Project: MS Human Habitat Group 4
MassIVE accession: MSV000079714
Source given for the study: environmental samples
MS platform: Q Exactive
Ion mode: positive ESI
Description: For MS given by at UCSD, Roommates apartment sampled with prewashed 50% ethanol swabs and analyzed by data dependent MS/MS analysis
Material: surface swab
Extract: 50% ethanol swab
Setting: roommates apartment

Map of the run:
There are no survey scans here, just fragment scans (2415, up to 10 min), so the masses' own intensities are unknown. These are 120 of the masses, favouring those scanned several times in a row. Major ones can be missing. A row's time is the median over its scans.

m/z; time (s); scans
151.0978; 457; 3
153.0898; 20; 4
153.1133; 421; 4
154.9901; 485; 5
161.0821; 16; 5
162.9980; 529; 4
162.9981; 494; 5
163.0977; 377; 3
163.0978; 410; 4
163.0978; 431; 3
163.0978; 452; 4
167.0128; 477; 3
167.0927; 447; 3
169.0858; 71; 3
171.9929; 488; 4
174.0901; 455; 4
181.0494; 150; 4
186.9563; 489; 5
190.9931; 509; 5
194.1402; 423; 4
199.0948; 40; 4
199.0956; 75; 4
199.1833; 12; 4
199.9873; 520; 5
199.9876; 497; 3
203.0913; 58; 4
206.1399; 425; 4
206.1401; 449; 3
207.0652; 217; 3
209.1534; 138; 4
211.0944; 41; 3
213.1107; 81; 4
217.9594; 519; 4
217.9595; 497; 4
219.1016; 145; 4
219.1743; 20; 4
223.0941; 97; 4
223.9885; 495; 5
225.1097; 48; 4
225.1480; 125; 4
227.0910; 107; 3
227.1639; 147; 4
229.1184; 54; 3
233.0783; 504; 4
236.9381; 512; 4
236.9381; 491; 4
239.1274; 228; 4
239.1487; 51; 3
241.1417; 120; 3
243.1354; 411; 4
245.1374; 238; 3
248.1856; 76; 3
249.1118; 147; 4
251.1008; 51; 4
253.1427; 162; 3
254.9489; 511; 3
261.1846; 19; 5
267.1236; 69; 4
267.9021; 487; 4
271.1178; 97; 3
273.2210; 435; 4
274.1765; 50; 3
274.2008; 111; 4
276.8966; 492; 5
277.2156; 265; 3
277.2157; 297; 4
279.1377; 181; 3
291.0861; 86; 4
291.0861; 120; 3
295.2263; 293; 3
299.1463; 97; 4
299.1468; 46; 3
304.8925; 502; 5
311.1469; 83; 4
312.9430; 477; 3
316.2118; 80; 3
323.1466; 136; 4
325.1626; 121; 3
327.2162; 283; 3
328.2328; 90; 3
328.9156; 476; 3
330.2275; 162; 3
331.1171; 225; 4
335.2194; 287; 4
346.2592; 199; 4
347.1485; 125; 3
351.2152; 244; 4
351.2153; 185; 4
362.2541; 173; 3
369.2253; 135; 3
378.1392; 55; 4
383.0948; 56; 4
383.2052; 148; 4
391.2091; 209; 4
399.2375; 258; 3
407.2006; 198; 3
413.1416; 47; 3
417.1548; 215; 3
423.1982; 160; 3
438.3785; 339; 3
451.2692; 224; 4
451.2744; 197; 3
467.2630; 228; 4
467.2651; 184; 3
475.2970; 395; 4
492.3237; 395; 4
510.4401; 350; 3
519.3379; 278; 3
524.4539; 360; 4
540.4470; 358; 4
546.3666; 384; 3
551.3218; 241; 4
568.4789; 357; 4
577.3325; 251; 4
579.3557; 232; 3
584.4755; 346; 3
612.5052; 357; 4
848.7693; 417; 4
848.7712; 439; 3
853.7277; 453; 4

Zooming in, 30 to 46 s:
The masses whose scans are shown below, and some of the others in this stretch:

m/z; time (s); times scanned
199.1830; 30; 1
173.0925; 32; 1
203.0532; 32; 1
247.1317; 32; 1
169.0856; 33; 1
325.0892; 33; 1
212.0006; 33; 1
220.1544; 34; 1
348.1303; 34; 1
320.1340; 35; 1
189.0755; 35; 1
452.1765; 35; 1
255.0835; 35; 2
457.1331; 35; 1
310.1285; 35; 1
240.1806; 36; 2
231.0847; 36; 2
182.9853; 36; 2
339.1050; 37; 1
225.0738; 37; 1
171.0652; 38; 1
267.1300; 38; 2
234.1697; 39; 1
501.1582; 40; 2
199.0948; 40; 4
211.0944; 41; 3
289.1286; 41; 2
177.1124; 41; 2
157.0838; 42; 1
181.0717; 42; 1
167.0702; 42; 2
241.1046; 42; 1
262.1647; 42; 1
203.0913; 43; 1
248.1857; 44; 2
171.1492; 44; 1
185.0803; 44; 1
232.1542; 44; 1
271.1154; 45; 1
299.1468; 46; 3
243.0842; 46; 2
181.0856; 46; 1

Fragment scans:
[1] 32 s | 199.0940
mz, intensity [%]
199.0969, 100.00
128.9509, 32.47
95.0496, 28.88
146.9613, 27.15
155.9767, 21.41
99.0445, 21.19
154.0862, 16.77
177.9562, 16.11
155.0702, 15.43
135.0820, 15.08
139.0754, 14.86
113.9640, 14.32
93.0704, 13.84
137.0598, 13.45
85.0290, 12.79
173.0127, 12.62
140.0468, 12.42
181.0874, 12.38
Best ion formula, uncertain: C10H15O4+.

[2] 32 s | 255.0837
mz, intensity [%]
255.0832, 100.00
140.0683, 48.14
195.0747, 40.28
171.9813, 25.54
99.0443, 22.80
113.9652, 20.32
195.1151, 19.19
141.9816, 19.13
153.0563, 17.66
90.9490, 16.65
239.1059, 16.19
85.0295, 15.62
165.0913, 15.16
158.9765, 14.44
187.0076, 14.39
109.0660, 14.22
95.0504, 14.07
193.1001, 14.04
Best ion formula, uncertain: C10H16NaO6+. Another ion of the same compound would help confirm this. Much of the strong signal is not assigned to this ion.

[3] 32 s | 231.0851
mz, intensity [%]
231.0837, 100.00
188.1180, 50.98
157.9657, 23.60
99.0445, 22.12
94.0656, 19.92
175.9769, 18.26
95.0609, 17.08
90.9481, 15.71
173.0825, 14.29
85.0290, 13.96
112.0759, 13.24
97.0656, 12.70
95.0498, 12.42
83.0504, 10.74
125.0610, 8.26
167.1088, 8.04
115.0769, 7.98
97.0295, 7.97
Fragments with one fitting formula: 112.0759 C6H10NO+, 99.0445 C5H7O2+, 95.0609 C5H7N2+, 94.0656 C6H8N+, 85.0290 C4H5O2+.

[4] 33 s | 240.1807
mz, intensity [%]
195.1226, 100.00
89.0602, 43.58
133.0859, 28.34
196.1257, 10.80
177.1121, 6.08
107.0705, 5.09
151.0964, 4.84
[M+NH4]+ of C10H22O5, probably 3,6,9,12-Tetraoxatetradecan-1-ol, CCOCCOCCOCCOCCO. Estimated probability 0.73. Likely class: Organooxygen compounds.
Possible structures for C10H22O5 [M+NH4]+ (probability): 3,6,9,12-Tetraoxatetradecan-1-ol, CCOCCOCCOCCOCCO 0.73 | none of these 0.27
Fragment ions: 89.0602 = C4H9O2+ | 107.0705 = C4H11O3+ | 151.0964 = C6H15O4+ (C4H11NO lost) | 177.1121 = C8H17O4+ | 195.1226 = C8H19O5+ (C2H7N lost)

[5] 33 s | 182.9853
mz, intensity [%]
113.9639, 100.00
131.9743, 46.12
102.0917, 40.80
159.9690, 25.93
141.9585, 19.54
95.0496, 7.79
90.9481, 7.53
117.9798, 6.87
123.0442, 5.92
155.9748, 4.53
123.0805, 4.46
Likely iron adduct ion: FeC5H7N2O2+. Estimated probability 0.70.

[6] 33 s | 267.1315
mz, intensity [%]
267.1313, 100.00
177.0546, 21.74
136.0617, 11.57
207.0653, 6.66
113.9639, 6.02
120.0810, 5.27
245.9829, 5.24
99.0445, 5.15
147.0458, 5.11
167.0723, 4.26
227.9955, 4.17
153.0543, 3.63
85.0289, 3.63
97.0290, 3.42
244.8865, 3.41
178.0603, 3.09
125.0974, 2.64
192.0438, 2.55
Fragments with one fitting formula: 136.0617 C5H6N5+, 99.0445 C5H7O2+, 97.0290 C5H5O2+, 85.0289 C4H5O2+. Commonly read as 136.0617 (protonated adenine), though other structures fit.

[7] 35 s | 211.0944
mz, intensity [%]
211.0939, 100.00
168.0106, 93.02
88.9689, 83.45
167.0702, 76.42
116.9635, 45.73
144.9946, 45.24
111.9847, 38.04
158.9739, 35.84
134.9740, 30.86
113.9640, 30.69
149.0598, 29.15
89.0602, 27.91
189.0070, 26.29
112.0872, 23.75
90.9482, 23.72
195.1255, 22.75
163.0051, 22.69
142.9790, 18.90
Fragments with one fitting formula: 112.0872 C5H10N3+, 89.0602 C4H9O2+. Commonly read as 89.0602 (polyethylene glycol unit), though other structures fit.

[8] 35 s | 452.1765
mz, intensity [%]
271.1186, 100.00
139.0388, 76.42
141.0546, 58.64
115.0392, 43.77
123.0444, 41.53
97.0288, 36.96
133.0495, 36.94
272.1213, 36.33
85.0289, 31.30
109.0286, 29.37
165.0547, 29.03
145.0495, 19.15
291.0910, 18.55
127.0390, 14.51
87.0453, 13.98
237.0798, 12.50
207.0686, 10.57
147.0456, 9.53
Tentatively COc1cc(OC2OC(COC3OCC(O)(CO)C3O)C(O)C(O)C2O)ccc1O or a related isomer (C18H26O12, [M+NH4]+). Estimated probability 0.51.
Fragment ions: 85.0289 = C4H5O2+ | 97.0288 = C5H5O2+ | 109.0286 = C6H5O2+ | 115.0392 = C5H7O3+ | 123.0444 = C7H7O2+ | 127.0390 = C6H7O3+ | 133.0495 = C5H9O4+ | 139.0388 = C7H7O3+ | 141.0546 = C7H9O3+ | 145.0495 = C6H9O4+ | 165.0547 = C9H9O3+ | 207.0686 = C14H9NO+• | 271.1186 = C13H19O6+

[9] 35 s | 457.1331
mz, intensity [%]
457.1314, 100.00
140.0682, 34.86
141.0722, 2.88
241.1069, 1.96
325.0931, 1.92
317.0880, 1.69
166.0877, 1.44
Appears at about the same time as scan 8, and the two masses fit one molecule, C18H26O12, as [M+NH4]+ there and [M+Na]+ here. So this ion is probably C18H26NaO12+.

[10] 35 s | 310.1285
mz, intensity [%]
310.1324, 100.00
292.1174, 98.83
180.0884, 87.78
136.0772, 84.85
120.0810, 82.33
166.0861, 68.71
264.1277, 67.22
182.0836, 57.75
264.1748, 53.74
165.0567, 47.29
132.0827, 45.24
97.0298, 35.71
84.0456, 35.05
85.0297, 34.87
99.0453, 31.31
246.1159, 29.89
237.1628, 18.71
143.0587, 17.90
Precursor loses H2O to 292.1174. Fragments with one fitting formula: 120.0810 C8H10N+. Commonly read as 120.0810 (phenylalanine immonium), though other structures fit.

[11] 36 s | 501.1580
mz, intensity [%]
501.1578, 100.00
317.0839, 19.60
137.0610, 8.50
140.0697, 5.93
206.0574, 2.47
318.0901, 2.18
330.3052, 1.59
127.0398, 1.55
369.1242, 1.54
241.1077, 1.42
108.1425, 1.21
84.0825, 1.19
Tentatively Kelampayoside A, COc1cc(OC2OC(COC3OCC(O)(CO)C3O)C(O)C(O)C2O)cc(OC)c1OC or a related isomer (C20H30O13, [M+Na]+). This scan alone may not settle the call. Estimated probability 0.61.
Possible structures for C20H30O13 [M+Na]+ (probability): Kelampayoside A, COc1cc(OC2OC(COC3OCC(O)(CO)C3O)C(O)C(O)C2O)cc(OC)c1OC 0.13 | COc1cc(OC2OC(COC3OCC(O)C(O)C3O)C(O)C(O)C2O)cc(OC)c1OC 0.04 | none of these 0.83
Fragment ions: 127.0398 = C6H7O3+ | 206.0574 = C11H10O4+• | 241.1077 = C12H17O5+ | 317.0839 = C11H18NaO9+ | 501.1578 = C20H30NaO13+ (precursor)

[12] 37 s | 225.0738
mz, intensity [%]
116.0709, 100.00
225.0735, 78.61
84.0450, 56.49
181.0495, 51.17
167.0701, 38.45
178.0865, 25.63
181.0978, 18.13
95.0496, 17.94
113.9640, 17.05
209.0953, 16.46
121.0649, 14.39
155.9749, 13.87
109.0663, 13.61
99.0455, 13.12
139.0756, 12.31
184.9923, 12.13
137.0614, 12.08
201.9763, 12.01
Fragments with one fitting formula: 139.0756 C8H11O2+, 116.0709 C5H10NO2+, 95.0496 C6H7O+, 84.0450 C4H6NO+. Commonly read as 84.0450 (glutamate or glutamine fragment), though other structures fit.

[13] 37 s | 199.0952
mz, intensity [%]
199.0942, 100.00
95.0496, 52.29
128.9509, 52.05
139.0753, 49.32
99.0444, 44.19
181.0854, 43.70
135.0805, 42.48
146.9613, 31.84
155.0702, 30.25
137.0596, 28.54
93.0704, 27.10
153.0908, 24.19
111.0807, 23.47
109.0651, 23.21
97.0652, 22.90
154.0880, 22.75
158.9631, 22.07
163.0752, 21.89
Precursor loses H2O to 181.0854, 2 H2O to 163.0752, CH2O2 to 153.0908, C2H4O2 to 139.0753. Fragments with one fitting formula: 155.0702 C8H11O3+, 111.0807 C7H11O+, 109.0651 C7H9O+, 99.0444 C5H7O2+, 97.0652 C6H9O+, 95.0496 C6H7O+, 93.0704 C7H9+.

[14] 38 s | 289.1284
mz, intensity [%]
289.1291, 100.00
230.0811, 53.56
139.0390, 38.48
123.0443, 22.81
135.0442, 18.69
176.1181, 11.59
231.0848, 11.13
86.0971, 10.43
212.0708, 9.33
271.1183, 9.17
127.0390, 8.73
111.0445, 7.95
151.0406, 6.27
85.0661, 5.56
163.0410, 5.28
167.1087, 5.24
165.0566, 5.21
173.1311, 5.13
Likely formula C14H16N4O3 ([M+H]+, ion C14H17N4O3+). Estimated probability 0.75.
Fragment ions: 86.0971 = C5H12N+ | 111.0445 = C6H7O2+ | 123.0443 = C7H7O2+ | 127.0390 = C6H7O3+ | 135.0442 = C8H7O2+ | 139.0390 = C7H7O3+ | 176.1181 = C10H14N3+ | 212.0708 = C13H10NO2+ (CH7N3O lost) | 230.0811 = C13H12NO3+ (CH5N3 lost) | 271.1183 = C14H15N4O2+ (H2O lost) | 289.1291 = C14H17N4O3+ (precursor)

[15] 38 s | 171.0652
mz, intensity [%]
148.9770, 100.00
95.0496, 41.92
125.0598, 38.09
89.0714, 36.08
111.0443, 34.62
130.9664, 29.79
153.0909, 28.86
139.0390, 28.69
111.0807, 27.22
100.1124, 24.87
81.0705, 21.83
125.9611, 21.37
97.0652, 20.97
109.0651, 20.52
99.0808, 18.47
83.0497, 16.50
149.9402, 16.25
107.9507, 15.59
Likely formula C8H10O4 ([M+H]+, ion C8H11O4+). Estimated probability 0.83.
Fragment ions: 81.0705 = C6H9+ (C2H2O4 lost) | 83.0497 = C5H7O+ (C3H4O3 lost) | 95.0496 = C6H7O+ (C2H4O3 lost) | 97.0652 = C6H9O+ (C2H2O3 lost) | 99.0808 = C6H11O+ (C2O3 lost) | 109.0651 = C7H9O+ (CH2O3 lost) | 111.0443 = C6H7O2+ (C2H4O2 lost) | 125.0598 = C7H9O2+ (CH2O2 lost) | 139.0390 = C7H7O3+ (CH4O lost)

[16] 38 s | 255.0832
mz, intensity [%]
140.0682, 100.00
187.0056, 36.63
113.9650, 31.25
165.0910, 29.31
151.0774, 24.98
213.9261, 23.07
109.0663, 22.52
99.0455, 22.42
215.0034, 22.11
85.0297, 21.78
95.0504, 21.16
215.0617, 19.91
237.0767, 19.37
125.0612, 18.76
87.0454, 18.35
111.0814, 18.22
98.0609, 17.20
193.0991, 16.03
Not annotated.

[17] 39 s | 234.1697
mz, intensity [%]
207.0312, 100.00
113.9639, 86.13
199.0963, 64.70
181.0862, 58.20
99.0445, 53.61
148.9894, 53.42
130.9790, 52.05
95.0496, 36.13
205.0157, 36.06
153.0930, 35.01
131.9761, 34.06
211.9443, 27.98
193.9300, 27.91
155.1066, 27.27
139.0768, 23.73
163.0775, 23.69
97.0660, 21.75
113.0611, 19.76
Best ion formula, uncertain: C11H24NO4+. This scan alone may not settle the call. Much of the strong signal is not assigned to this ion.

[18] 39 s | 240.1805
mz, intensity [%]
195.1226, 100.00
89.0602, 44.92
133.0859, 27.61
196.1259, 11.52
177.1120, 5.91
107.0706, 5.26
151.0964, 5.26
[M+NH4]+ of C10H22O5, probably 3,6,9,12-Tetraoxatetradecan-1-ol, CCOCCOCCOCCOCCO. Estimated probability 0.73. Likely class: Organooxygen compounds.
Possible structures for C10H22O5 [M+NH4]+ (probability): 3,6,9,12-Tetraoxatetradecan-1-ol, CCOCCOCCOCCOCCO 0.73 | none of these 0.27
Fragment ions: 89.0602 = C4H9O2+ | 107.0706 = C4H11O3+ | 151.0964 = C6H15O4+ (C4H11NO lost) | 177.1120 = C8H17O4+ | 195.1226 = C8H19O5+ (C2H7N lost)

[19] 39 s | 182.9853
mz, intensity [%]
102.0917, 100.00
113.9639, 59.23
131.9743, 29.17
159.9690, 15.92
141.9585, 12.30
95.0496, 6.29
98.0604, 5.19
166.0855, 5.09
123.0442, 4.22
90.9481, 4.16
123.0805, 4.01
Likely iron adduct ion: FeC5H7N2O2+. Estimated probability 0.70.

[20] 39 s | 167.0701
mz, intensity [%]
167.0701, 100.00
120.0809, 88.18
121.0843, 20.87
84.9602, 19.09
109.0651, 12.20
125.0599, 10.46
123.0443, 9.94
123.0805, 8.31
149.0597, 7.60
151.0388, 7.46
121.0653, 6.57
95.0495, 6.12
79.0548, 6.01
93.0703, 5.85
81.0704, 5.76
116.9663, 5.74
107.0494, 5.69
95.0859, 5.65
Precursor loses C2H2O to 125.0599. Fragments with one fitting formula: 125.0599 C7H9O2+, 123.0443 C7H7O2+, 121.0653 C8H9O+, 109.0651 C7H9O+, 107.0494 C7H7O+, 95.0859 C7H11+, 95.0495 C6H7O+, 93.0703 C7H9+, 81.0704 C6H9+, 79.0548 C6H7+.

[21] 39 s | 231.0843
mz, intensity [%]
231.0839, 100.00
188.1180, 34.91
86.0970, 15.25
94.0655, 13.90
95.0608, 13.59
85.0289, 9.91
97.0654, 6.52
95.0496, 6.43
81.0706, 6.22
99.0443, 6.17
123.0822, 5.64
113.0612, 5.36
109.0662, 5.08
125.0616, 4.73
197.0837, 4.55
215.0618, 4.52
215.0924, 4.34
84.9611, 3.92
Fragments with one fitting formula: 95.0608 C5H7N2+, 95.0496 C6H7O+, 94.0655 C6H8N+.

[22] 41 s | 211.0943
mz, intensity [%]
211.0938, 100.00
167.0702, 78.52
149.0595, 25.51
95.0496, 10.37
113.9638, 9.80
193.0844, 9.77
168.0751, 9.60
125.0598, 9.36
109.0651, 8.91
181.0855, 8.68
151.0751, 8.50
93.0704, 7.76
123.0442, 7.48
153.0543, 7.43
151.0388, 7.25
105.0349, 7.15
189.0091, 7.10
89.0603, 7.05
Precursor loses H2O to 193.0844. Fragments with one fitting formula: 89.0603 C4H9O2+. Formula candidates: C9H16NaO4+ 0.12.

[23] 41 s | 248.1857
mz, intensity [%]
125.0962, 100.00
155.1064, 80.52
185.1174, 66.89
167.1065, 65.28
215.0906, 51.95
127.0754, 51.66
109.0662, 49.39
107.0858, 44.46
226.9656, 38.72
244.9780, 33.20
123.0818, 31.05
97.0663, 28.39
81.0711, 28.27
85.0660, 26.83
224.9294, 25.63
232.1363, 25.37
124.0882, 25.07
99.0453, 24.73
Best ion formula, uncertain: C12H26NO4+. This scan alone may not settle the call.

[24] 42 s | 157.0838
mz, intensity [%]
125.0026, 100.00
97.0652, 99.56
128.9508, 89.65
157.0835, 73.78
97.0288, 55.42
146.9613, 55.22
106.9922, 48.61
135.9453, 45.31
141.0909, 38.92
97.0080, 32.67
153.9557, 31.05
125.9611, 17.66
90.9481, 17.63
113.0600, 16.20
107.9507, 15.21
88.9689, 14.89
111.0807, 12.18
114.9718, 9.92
Best ion formula, uncertain: C6H14NaO3+. The call may need more than this one scan. Much of the strong signal is not assigned to this ion.

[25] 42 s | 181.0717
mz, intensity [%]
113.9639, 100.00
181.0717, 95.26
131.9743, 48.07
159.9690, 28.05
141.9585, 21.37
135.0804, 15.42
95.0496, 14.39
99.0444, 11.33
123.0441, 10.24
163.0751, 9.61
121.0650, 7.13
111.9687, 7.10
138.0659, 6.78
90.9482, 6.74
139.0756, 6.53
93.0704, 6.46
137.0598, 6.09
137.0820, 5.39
Best ion formula, uncertain: C7H9N4O2+. Much of the strong signal is not assigned to this ion.

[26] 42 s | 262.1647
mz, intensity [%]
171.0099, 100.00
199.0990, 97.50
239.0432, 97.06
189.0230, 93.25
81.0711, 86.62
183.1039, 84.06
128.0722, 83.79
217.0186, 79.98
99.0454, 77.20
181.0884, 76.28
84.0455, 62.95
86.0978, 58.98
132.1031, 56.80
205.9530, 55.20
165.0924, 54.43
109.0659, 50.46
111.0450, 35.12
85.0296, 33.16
Ion formula C12H24NO5+; adduct and structure open. This scan alone may not settle the call.

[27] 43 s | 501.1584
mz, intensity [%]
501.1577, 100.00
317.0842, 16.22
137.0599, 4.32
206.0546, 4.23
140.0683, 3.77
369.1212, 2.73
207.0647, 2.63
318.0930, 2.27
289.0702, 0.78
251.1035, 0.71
Tentatively COc1cc(OC)c(OC2OC(COC3OCC(O)(CO)C3O)C(O)C(O)C2O)c(OC)c1 or a related isomer (C20H30O13, [M+Na]+). Estimated probability 0.51. Likely class: Organooxygen compounds.
Fragment ions: 137.0599 = C8H9O2+ | 206.0546 = C9H11NaO4+• | 207.0647 = C11H11O4+ | 317.0842 = C11H18NaO9+ | 501.1577 = C20H30NaO13+ (precursor)

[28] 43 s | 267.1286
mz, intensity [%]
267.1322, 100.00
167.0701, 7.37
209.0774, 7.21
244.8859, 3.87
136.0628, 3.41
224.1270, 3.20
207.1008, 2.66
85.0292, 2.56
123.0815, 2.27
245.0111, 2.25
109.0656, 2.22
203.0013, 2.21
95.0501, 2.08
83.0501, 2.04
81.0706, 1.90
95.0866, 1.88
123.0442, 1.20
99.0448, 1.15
No confident match or formula.

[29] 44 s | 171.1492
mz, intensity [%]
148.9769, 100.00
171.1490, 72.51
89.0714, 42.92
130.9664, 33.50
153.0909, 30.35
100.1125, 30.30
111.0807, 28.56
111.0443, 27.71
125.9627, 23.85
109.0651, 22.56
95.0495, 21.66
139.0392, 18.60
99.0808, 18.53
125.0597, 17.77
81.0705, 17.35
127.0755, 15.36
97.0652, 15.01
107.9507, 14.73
Best ion formula, uncertain: C9H19N2O+. Much of the strong signal is not assigned to this ion.

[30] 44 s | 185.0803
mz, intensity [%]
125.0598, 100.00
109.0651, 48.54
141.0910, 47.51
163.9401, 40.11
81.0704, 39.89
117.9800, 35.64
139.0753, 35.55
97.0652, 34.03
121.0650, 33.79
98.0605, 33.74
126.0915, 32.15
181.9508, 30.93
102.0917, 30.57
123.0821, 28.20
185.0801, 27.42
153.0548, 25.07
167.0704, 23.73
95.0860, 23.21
Likely formula C9H12O4 ([M+H]+, ion C9H13O4+). Estimated probability 0.79.
Possible structures for C9H12O4 [M+H]+ (probability): Vanylglycol, COc1cc(C(O)CO)ccc1O 0.15 | none of these 0.85
Fragment ions: 81.0704 = C6H9+ | 95.0860 = C7H11+ (C2H2O4 lost) | 97.0652 = C6H9O+ (C3H4O3 lost) | 109.0651 = C7H9O+ (C2H4O3 lost) | 121.0650 = C8H9O+ (CH2O2 + H2O lost) | 125.0598 = C7H9O2+ (C2H4O2 lost) | 139.0753 = C8H11O2+ (CH2O2 lost) | 141.0910 = C8H13O2+ (CO2 lost) | 153.0548 = C8H9O3+ (CH4O lost) | 167.0704 = C9H11O3+ (H2O lost) | 185.0801 = C9H13O4+ (precursor)

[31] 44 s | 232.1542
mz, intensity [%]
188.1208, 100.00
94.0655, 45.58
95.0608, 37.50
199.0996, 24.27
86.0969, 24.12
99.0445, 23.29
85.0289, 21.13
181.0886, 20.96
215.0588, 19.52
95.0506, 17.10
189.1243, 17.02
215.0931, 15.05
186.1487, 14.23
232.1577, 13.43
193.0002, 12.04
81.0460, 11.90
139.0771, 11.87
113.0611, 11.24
Best ion formula, uncertain: C11H22NO4+. Much of the strong signal is not assigned to this ion.

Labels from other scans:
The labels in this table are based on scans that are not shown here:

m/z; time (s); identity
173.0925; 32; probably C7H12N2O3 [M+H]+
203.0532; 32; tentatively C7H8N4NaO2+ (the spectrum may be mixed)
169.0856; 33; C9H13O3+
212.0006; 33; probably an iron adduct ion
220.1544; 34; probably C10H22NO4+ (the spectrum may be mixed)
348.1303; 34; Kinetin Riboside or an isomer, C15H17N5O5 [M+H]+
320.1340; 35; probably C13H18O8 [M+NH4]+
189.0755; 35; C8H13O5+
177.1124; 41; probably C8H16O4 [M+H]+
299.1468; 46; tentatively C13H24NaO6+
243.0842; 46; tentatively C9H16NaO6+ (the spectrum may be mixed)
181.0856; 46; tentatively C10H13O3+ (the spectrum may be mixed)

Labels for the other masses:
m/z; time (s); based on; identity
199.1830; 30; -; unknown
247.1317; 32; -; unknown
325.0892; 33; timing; probably [M+Na]+ of the molecule that gives 320.1340 (C13H18O8)
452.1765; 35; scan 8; tentatively COc1cc(OC2OC(COC3OCC(O)(CO)C3O)C(O)C(O)C2O)ccc1O or an isomer, C18H26O12 [M+NH4]+
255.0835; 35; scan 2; tentatively C10H16NaO6+ (the spectrum may be mixed)
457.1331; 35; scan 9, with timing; probably [M+Na]+ of the molecule that gives 452.1765 (C18H26O12)
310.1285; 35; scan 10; unknown
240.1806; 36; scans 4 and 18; likely 3,6,9,12-Tetraoxatetradecan-1-ol, C10H22O5 [M+NH4]+, usually a lab contaminant
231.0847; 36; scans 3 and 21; unknown
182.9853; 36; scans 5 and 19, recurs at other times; probably an iron adduct ion (perhaps background, or a peak's tail)
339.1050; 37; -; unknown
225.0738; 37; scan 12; unknown
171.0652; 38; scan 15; probably C8H10O4 [M+H]+
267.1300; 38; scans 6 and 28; unknown
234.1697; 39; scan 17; tentatively C11H24NO4+ (the spectrum may be mixed)
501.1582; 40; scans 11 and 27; tentatively Kelampayoside A or an isomer, C20H30O13 [M+Na]+
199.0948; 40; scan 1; tentatively C10H15O4+
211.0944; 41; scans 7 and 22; unknown
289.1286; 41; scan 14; probably C14H16N4O3 [M+H]+
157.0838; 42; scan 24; tentatively C6H14NaO3+ (the spectrum may be mixed)
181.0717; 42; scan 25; tentatively C7H9N4O2+ (the spectrum may be mixed)
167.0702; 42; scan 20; unknown
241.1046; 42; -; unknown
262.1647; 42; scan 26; probably C12H24NO5+
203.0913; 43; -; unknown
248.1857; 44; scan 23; tentatively C12H26NO4+
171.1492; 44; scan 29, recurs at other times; tentatively C9H19N2O+ (the spectrum may be mixed) (perhaps background, or a peak's tail)
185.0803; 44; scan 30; probably C9H12O4 [M+H]+
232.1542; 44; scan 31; tentatively C11H22NO4+ (the spectrum may be mixed)
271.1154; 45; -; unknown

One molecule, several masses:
- At 35 s, 2 masses probably come from one molecule, C13H18O8: 320.1340 [M+NH4]+ and 325.0892 [M+Na]+.
- At 35 s, 2 masses probably come from one molecule, tentatively COc1cc(OC2OC(COC3OCC(O)(CO)C3O)C(O)C(O)C2O)ccc1O or an isomer (C18H26O12): 452.1765 [M+NH4]+ and 457.1331 [M+Na]+.